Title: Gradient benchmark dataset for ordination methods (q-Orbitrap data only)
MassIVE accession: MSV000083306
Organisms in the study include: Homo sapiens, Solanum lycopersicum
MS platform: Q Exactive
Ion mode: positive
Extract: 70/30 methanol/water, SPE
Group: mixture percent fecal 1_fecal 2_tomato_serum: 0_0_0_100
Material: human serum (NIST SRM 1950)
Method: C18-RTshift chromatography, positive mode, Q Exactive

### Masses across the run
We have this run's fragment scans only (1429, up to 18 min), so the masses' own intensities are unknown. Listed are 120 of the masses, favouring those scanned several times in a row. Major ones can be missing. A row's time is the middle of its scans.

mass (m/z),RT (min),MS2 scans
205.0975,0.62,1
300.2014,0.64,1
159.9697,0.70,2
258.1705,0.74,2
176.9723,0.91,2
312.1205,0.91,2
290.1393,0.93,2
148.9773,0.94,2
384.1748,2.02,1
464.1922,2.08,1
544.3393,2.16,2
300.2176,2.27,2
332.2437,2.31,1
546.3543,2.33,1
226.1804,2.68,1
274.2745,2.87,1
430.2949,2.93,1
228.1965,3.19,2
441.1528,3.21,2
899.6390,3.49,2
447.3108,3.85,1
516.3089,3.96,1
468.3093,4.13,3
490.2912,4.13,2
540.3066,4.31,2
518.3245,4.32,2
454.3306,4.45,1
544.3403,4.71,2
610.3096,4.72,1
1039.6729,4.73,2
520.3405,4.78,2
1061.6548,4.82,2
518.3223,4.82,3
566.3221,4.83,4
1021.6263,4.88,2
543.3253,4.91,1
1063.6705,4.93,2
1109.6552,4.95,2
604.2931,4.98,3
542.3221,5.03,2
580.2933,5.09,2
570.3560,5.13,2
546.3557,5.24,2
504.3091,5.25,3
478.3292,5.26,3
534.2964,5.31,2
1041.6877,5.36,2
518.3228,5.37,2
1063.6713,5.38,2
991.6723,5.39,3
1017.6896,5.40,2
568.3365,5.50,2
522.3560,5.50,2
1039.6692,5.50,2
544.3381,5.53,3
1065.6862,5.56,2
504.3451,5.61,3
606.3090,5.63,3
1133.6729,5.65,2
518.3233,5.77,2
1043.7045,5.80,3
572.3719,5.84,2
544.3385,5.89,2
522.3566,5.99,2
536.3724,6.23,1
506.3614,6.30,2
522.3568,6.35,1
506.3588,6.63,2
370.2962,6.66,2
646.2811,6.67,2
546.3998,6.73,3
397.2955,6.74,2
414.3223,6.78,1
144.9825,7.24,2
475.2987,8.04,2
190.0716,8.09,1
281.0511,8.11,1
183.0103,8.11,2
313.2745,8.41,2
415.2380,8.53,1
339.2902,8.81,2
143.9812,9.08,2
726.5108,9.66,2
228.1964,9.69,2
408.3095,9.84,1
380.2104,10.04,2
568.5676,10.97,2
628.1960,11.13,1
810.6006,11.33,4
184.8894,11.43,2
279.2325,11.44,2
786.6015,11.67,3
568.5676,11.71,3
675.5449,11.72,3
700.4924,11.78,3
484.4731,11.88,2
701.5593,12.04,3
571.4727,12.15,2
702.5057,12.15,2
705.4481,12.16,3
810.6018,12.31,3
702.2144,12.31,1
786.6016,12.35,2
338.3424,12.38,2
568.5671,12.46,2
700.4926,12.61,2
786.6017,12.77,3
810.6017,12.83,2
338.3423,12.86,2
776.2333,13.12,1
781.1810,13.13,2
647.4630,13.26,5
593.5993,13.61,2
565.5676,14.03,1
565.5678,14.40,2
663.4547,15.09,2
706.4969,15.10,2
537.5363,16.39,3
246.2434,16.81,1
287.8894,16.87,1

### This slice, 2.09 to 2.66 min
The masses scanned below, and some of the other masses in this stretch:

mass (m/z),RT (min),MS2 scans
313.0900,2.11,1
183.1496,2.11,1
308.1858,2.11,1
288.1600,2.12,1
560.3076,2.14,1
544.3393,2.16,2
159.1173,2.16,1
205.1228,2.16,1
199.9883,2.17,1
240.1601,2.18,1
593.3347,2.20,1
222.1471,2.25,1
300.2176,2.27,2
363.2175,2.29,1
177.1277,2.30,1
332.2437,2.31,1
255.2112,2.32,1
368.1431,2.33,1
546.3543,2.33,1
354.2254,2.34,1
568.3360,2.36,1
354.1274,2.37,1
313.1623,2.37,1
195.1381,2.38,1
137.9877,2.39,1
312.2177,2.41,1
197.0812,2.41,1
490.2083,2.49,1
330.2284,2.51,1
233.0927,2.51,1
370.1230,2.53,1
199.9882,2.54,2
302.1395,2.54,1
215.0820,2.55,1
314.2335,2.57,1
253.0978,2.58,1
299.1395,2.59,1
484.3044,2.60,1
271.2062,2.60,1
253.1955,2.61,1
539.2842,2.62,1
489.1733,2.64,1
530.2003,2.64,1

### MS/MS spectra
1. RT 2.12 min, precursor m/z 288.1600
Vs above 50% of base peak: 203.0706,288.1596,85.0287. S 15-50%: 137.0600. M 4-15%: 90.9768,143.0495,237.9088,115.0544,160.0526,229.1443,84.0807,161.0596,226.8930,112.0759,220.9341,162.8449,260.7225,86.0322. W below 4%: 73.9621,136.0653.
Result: Ion formula C17H22NO3+; adduct and structure open. Estimated probability 0.99.
Peaks:
  288.1596 C17H22NO3+ precursor
  203.0706 C12H11O3+
  161.0596 C10H9O2+
  143.0495 C10H7O+
  137.0600 C8H9O2+
  115.0544 C9H7+
  112.0759 C6H10NO+
  85.0287 C4H5O2+
  84.0807 C5H10N+

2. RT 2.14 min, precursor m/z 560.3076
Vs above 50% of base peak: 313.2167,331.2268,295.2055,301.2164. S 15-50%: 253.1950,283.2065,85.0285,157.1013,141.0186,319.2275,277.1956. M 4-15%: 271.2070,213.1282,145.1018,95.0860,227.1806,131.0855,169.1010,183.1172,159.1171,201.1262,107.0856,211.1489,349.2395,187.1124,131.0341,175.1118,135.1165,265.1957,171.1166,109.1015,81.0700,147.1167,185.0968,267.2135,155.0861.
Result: Ion C27H46NO11+, likely [M+NH4]+ of C27H42O11; structure open. Estimated probability 0.90. Likely class: Steroids and steroid derivatives.
Possible structures for C27H42O11 [M+NH4]+ (probability):
  CC12CCC(OC3OC(C(=O)O)C(O)C(O)C3O)CC1CCC1C2C(O)CC2(C)C1CCC2(O)C(=O)CO 0.12
  Cortolone-3-glucuronide, CC12CC(OC3OC(C(=O)O)C(O)C(O)C3O)CCC1CCC1C2C(=O)CC2(C)C1CCC2(O)C(O)CO 0.09
  other 0.79
Peaks:
  331.2268 C21H31O3+
  319.2275 C20H31O3+
  301.2164 C20H29O2+
  295.2055 C21H27O+
  283.2065 C20H27O+
  277.1956 C21H25+
  271.2070 C19H27O+
  265.1957 C20H25+
  253.1950 C19H25+
  227.1806 C17H23+
  213.1282 C15H17O+
  211.1489 C16H19+
  187.1124 C13H15O+
  185.0968 C13H13O+
  183.1172 C14H15+
  175.1118 C12H15O+
  171.1166 C13H15+
  169.1010 C13H13+
  159.1171 C12H15+
  157.1013 C12H13+
  155.0861 C12H11+
  147.1167 C11H15+
  145.1018 C11H13+
  141.0186 C6H5O4+
  135.1165 C10H15+
  131.0855 C10H11+
  131.0341 C5H7O4+
  109.1015 C8H13+
  107.0856 C8H11+
  95.0860 C7H11+
  85.0285 C4H5O2+
  81.0700 C6H9+

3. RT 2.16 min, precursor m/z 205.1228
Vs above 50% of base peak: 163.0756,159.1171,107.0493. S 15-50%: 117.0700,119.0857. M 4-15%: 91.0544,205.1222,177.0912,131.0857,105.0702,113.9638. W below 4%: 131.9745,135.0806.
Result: Ion formula C13H17O2+; adduct and structure open. Estimated probability 1.00. Likely class: Phenylpropanoic acids.
Peaks:
  205.1222 C13H17O2+ precursor
  177.0912 C11H13O2+
  163.0756 C10H11O2+
  159.1171 C12H15+
  131.0857 C10H11+
  119.0857 C9H11+
  117.0700 C9H9+
  107.0493 C7H7O+
  105.0702 C8H9+
  91.0544 C7H7+

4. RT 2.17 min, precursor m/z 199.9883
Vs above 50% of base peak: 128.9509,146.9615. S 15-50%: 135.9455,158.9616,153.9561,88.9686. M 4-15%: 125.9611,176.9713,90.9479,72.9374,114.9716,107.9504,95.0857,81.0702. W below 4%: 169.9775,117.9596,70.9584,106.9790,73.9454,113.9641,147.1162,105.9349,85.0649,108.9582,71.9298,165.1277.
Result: Reads as inorganic or metal-containing ion. Estimated probability 0.80.

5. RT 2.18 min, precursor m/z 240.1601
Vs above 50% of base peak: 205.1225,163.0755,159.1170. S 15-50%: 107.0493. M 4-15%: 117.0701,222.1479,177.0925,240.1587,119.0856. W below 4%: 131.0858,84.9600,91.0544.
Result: [M+NH4]+ of C13H18O3. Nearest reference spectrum 2-Hydroxyibuprofen, C(c1ccc(C(C)C(=O)O)cc1)C(C)(C)O; the fit is partial, so an isomer is as likely. Belongs to Phenylpropanoic acids.
Peaks:
  240.1587 C13H22NO3+ precursor
  205.1225 C13H17O2+
  163.0755 C10H11O2+
  159.1170 C12H15+
  131.0858 C10H11+
  119.0856 C9H11+
  117.0701 C9H9+
  107.0493 C7H7O+
  91.0544 C7H7+

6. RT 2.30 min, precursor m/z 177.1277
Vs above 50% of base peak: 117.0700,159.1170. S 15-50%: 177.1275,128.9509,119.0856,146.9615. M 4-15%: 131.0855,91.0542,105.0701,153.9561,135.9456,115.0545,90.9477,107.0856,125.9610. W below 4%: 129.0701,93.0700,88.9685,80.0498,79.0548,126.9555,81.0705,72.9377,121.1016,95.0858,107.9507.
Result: Ion formula C12H17O+; adduct and structure open. Estimated probability 1.00.
Peaks:
  177.1275 C12H17O+ precursor
  159.1170 C12H15+
  131.0855 C10H11+
  119.0856 C9H11+
  117.0700 C9H9+
  115.0545 C9H7+
  107.0856 C8H11+
  105.0701 C8H9+
  91.0542 C7H7+

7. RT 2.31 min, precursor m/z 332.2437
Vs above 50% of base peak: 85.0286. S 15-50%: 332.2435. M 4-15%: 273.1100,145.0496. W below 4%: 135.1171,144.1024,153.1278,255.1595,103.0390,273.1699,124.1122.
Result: CAR 10:0;O, C17H33NO5, [M+H]+; acylcarnitine by its class-specific fragments.
Peaks:
  332.2435 C17H34NO5+ precursor
  145.0496 C6H9O4+
  85.0286 C4H5O2+

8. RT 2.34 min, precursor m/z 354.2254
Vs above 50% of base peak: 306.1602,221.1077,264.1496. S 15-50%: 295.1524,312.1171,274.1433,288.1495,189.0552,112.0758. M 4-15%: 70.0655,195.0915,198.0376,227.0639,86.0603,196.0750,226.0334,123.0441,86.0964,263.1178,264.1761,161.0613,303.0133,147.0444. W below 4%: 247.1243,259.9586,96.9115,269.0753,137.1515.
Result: Appears at about the same time as scan 7, and together they fit one molecule, C17H33NO5, as [M+H]+ there and [M+Na]+ here. The ion is then C17H33NNaO5+.

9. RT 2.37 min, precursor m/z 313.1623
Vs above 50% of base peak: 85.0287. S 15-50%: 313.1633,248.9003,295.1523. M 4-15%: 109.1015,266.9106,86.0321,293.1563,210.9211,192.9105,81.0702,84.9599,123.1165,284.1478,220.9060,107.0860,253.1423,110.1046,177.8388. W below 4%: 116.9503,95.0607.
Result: Tentative composition C14H26NaO6+. The call may need more than this one scan. Estimated probability 0.58.
Peaks:
  313.1633 C14H26NaO6+ precursor
  295.1523 C14H24NaO5+
  253.1423 C12H22NaO4+
  123.1165 C9H15+
  109.1015 C8H13+
  107.0860 C8H11+
  85.0287 C4H5O2+
  81.0702 C6H9+

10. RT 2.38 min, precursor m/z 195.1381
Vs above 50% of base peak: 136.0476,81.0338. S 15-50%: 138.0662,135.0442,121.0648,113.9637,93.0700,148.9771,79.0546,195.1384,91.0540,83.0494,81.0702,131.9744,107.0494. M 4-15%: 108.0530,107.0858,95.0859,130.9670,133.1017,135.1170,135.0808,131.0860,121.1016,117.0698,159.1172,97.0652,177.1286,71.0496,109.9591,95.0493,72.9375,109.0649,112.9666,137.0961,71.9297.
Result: Ion formula C12H19O2+; adduct and structure open. Estimated probability 0.96.
Peaks:
  195.1384 C12H19O2+ precursor
  177.1286 C12H17O+
  159.1172 C12H15+
  137.0961 C9H13O+
  135.1170 C10H15+
  135.0808 C9H11O+
  133.1017 C10H13+
  131.0860 C10H11+
  121.1016 C9H13+
  121.0648 C8H9O+
  117.0698 C9H9+
  109.0649 C7H9O+
  107.0858 C8H11+
  107.0494 C7H7O+
  97.0652 C6H9O+
  95.0859 C7H11+
  95.0493 C6H7O+
  93.0700 C7H9+
  91.0540 C7H7+
  83.0494 C5H7O+
  81.0702 C6H9+
  81.0338 C5H5O+
  79.0546 C6H7+
  71.0496 C4H7O+

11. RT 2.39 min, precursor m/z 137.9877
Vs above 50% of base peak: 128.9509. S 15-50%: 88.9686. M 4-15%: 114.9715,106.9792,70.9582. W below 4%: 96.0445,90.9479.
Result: Reads as inorganic or metal-containing ion. Estimated probability 0.80.

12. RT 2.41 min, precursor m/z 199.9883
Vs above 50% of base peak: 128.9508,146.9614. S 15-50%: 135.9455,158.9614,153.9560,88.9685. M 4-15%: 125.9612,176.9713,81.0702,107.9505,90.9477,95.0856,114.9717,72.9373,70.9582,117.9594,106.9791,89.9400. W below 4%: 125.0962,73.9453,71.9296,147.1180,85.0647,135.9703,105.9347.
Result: Reads as inorganic or metal-containing ion. Estimated probability 0.80.

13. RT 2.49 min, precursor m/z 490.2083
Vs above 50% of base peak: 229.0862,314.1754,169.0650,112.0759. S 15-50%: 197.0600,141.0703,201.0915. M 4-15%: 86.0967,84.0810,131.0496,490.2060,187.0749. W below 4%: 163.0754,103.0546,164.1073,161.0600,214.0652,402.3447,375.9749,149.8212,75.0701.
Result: Ion C25H32NO9+, likely [M+H]+ of C25H31NO9; structure open. Estimated probability 0.88. Likely class: Organooxygen compounds.
Possible structures for C25H31NO9 [M+H]+ (probability):
  COc1cc(C=CC=CC=CC(=O)N2CCCCC2)ccc1OC1OC(C(=O)O)C(O)C(O)C1O (in silico) 0.15
  other 0.85
Peaks:
  490.2060 C25H32NO9+ precursor
  314.1754 C19H24NO3+
  229.0862 C14H13O3+
  201.0915 C13H13O2+
  197.0600 C13H9O2+
  187.0749 C12H11O2+
  169.0650 C12H9O+
  141.0703 C11H9+
  131.0496 C9H7O+
  112.0759 C6H10NO+
  86.0967 C5H12N+
  84.0810 C5H10N+

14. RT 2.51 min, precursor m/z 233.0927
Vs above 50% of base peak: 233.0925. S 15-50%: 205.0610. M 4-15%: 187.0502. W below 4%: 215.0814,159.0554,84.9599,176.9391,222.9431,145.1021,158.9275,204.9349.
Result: nalidixic acid, CCn1cc(C(=O)O)c(=O)c2ccc(C)nc21; C12H12N2O3, [M+H]+. No standard was run. Estimated probability 0.93. Likely class: Diazanaphthalenes.
Possible structures for C12H12N2O3 [M+H]+ (probability):
  nalidixic acid, CCn1cc(C(=O)O)c(=O)c2ccc(C)nc21 0.93
  other 0.07
Peaks:
  233.0925 C12H13N2O3+ precursor
  215.0814 C12H11N2O2+
  205.0610 C10H9N2O3+
  187.0502 C10H7N2O2+
  159.0554 C9H7N2O+

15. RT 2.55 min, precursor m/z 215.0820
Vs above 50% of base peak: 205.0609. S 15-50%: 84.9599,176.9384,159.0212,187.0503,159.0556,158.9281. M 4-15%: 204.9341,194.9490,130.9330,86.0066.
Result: Comes out with scan 14, and together they fit one molecule, C12H12N2O3, as [M+H]+ there and [M+H-H2O]+ here. So this ion is probably C12H11N2O2+.

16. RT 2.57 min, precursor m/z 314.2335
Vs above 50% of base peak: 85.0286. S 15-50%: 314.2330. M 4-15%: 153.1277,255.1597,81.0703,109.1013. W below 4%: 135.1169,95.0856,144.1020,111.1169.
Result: Fragments are those of a acylcarnitine. Mass fits CAR 10:1, C17H31NO4, as [M+H]+.
Peaks:
  314.2330 C17H32NO4+ precursor
  255.1597 C14H23O4+
  153.1277 C10H17O+
  109.1013 C8H13+
  85.0286 C4H5O2+
  81.0703 C6H9+

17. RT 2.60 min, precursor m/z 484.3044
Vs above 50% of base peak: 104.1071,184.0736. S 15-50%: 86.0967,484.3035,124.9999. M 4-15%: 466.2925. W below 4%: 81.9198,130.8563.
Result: Tentatively the lipid LPC 14:0;O (C22H46NO8P, [M+H]+). Estimated probability 0.94.
Peaks:
  484.3035 C22H47NO8P+ precursor
  466.2925 C22H45NO7P+
  184.0736 C5H15NO4P+
  124.9999 C2H6O4P+
  104.1071 C5H14NO+
  86.0967 C5H12N+

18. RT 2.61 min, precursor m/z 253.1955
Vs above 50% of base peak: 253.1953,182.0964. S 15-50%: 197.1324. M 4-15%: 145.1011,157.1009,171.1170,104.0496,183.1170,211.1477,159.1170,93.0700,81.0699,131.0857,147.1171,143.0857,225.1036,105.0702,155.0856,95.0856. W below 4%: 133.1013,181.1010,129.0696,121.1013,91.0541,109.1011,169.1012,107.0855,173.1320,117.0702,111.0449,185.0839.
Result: Tentative composition C19H25+. Estimated probability 0.52.
Peaks:
  253.1953 C19H25+ precursor
  211.1477 C16H19+
  197.1324 C15H17+
  183.1170 C14H15+
  181.1010 C14H13+
  173.1320 C13H17+
  171.1170 C13H15+
  169.1012 C13H13+
  159.1170 C12H15+
  157.1009 C12H13+
  155.0856 C12H11+
  147.1171 C11H15+
  145.1011 C11H13+
  143.0857 C11H11+
  133.1013 C10H13+
  131.0857 C10H11+
  129.0696 C10H9+
  121.1013 C9H13+
  117.0702 C9H9+
  109.1011 C8H13+
  107.0855 C8H11+
  105.0702 C8H9+
  95.0856 C7H11+
  93.0700 C7H9+
  91.0541 C7H7+
  81.0699 C6H9+

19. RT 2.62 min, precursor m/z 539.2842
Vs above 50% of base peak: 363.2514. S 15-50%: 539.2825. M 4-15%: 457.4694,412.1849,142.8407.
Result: Tentative composition C26H44NaO10+. Estimated probability 0.86.
Peaks:
  539.2825 C26H44NaO10+ precursor
  363.2514 C20H36NaO4+

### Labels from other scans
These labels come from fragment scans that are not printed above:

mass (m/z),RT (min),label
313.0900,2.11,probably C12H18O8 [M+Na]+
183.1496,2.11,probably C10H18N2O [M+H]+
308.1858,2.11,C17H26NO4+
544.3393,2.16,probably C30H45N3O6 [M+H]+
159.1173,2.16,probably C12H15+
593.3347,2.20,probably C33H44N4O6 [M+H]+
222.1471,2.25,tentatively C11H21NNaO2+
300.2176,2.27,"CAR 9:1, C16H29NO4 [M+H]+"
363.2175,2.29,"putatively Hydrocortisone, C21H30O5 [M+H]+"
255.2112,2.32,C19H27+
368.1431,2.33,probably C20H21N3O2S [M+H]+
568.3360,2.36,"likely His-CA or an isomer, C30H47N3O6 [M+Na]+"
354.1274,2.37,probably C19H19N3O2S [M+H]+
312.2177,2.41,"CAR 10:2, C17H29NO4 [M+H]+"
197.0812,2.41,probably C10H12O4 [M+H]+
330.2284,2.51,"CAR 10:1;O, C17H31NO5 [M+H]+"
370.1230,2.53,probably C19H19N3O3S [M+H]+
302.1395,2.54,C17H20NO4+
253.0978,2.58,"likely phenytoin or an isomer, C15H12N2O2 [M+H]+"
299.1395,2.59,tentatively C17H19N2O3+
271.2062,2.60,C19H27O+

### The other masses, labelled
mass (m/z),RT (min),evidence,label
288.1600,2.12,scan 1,C17H22NO3+
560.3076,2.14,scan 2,probably C27H42O11 [M+NH4]+
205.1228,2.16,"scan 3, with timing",probably [M+H-H2O]+ of the molecule that gives 240.1601 (tentatively 2-Hydroxyibuprofen or an isomer)
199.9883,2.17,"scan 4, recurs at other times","probably an inorganic or metal-containing ion (perhaps background, or a peak's tail)"
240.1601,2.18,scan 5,"tentatively 2-Hydroxyibuprofen or an isomer, C13H18O3 [M+NH4]+"
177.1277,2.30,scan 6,C12H17O+
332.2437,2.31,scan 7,"CAR 10:0;O, C17H33NO5 [M+H]+"
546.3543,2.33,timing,probably [M+H]+ of the molecule that gives 568.3360 (likely His-CA or an isomer)
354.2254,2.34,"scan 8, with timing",probably [M+Na]+ of the molecule that gives 332.2437 (CAR 10:0;O)
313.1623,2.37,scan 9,tentatively C14H26NaO6+
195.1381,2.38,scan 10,C12H19O2+
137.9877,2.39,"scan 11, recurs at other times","probably an inorganic or metal-containing ion (perhaps background, or a peak's tail)"
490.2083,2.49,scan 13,probably C25H31NO9 [M+H]+
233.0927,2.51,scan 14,"nalidixic acid, C12H12N2O3 [M+H]+"
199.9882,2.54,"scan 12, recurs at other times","probably an inorganic or metal-containing ion (perhaps background, or a peak's tail)"
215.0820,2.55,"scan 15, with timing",probably [M+H-H2O]+ of the molecule that gives 233.0927 (nalidixic acid)
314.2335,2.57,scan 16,"CAR 10:1, C17H31NO4 [M+H]+"
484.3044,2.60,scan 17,"tentatively LPC 14:0;O, C22H46NO8P [M+H]+"
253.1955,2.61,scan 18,tentatively C19H25+
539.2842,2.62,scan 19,tentatively C26H44NaO10+
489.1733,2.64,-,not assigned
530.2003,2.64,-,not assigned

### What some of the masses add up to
- At 2.18 min, 2 masses probably come from one molecule, tentatively 2-Hydroxyibuprofen or an isomer (C13H18O3): 240.1601 [M+NH4]+ and 205.1228 [M+H-H2O]+.
- At 2.31 min, 2 masses probably come from one molecule, CAR 10:0;O (C17H33NO5): 332.2437 [M+H]+ and 354.2254 [M+Na]+.
- At 2.36 min, 2 masses probably come from one molecule, likely His-CA or an isomer (C30H47N3O6): 568.3360 [M+Na]+ and 546.3543 [M+H]+.
- At 2.51 min, 2 masses probably come from one molecule, nalidixic acid (C12H12N2O3): 233.0927 [M+H]+ and 215.0820 [M+H-H2O]+.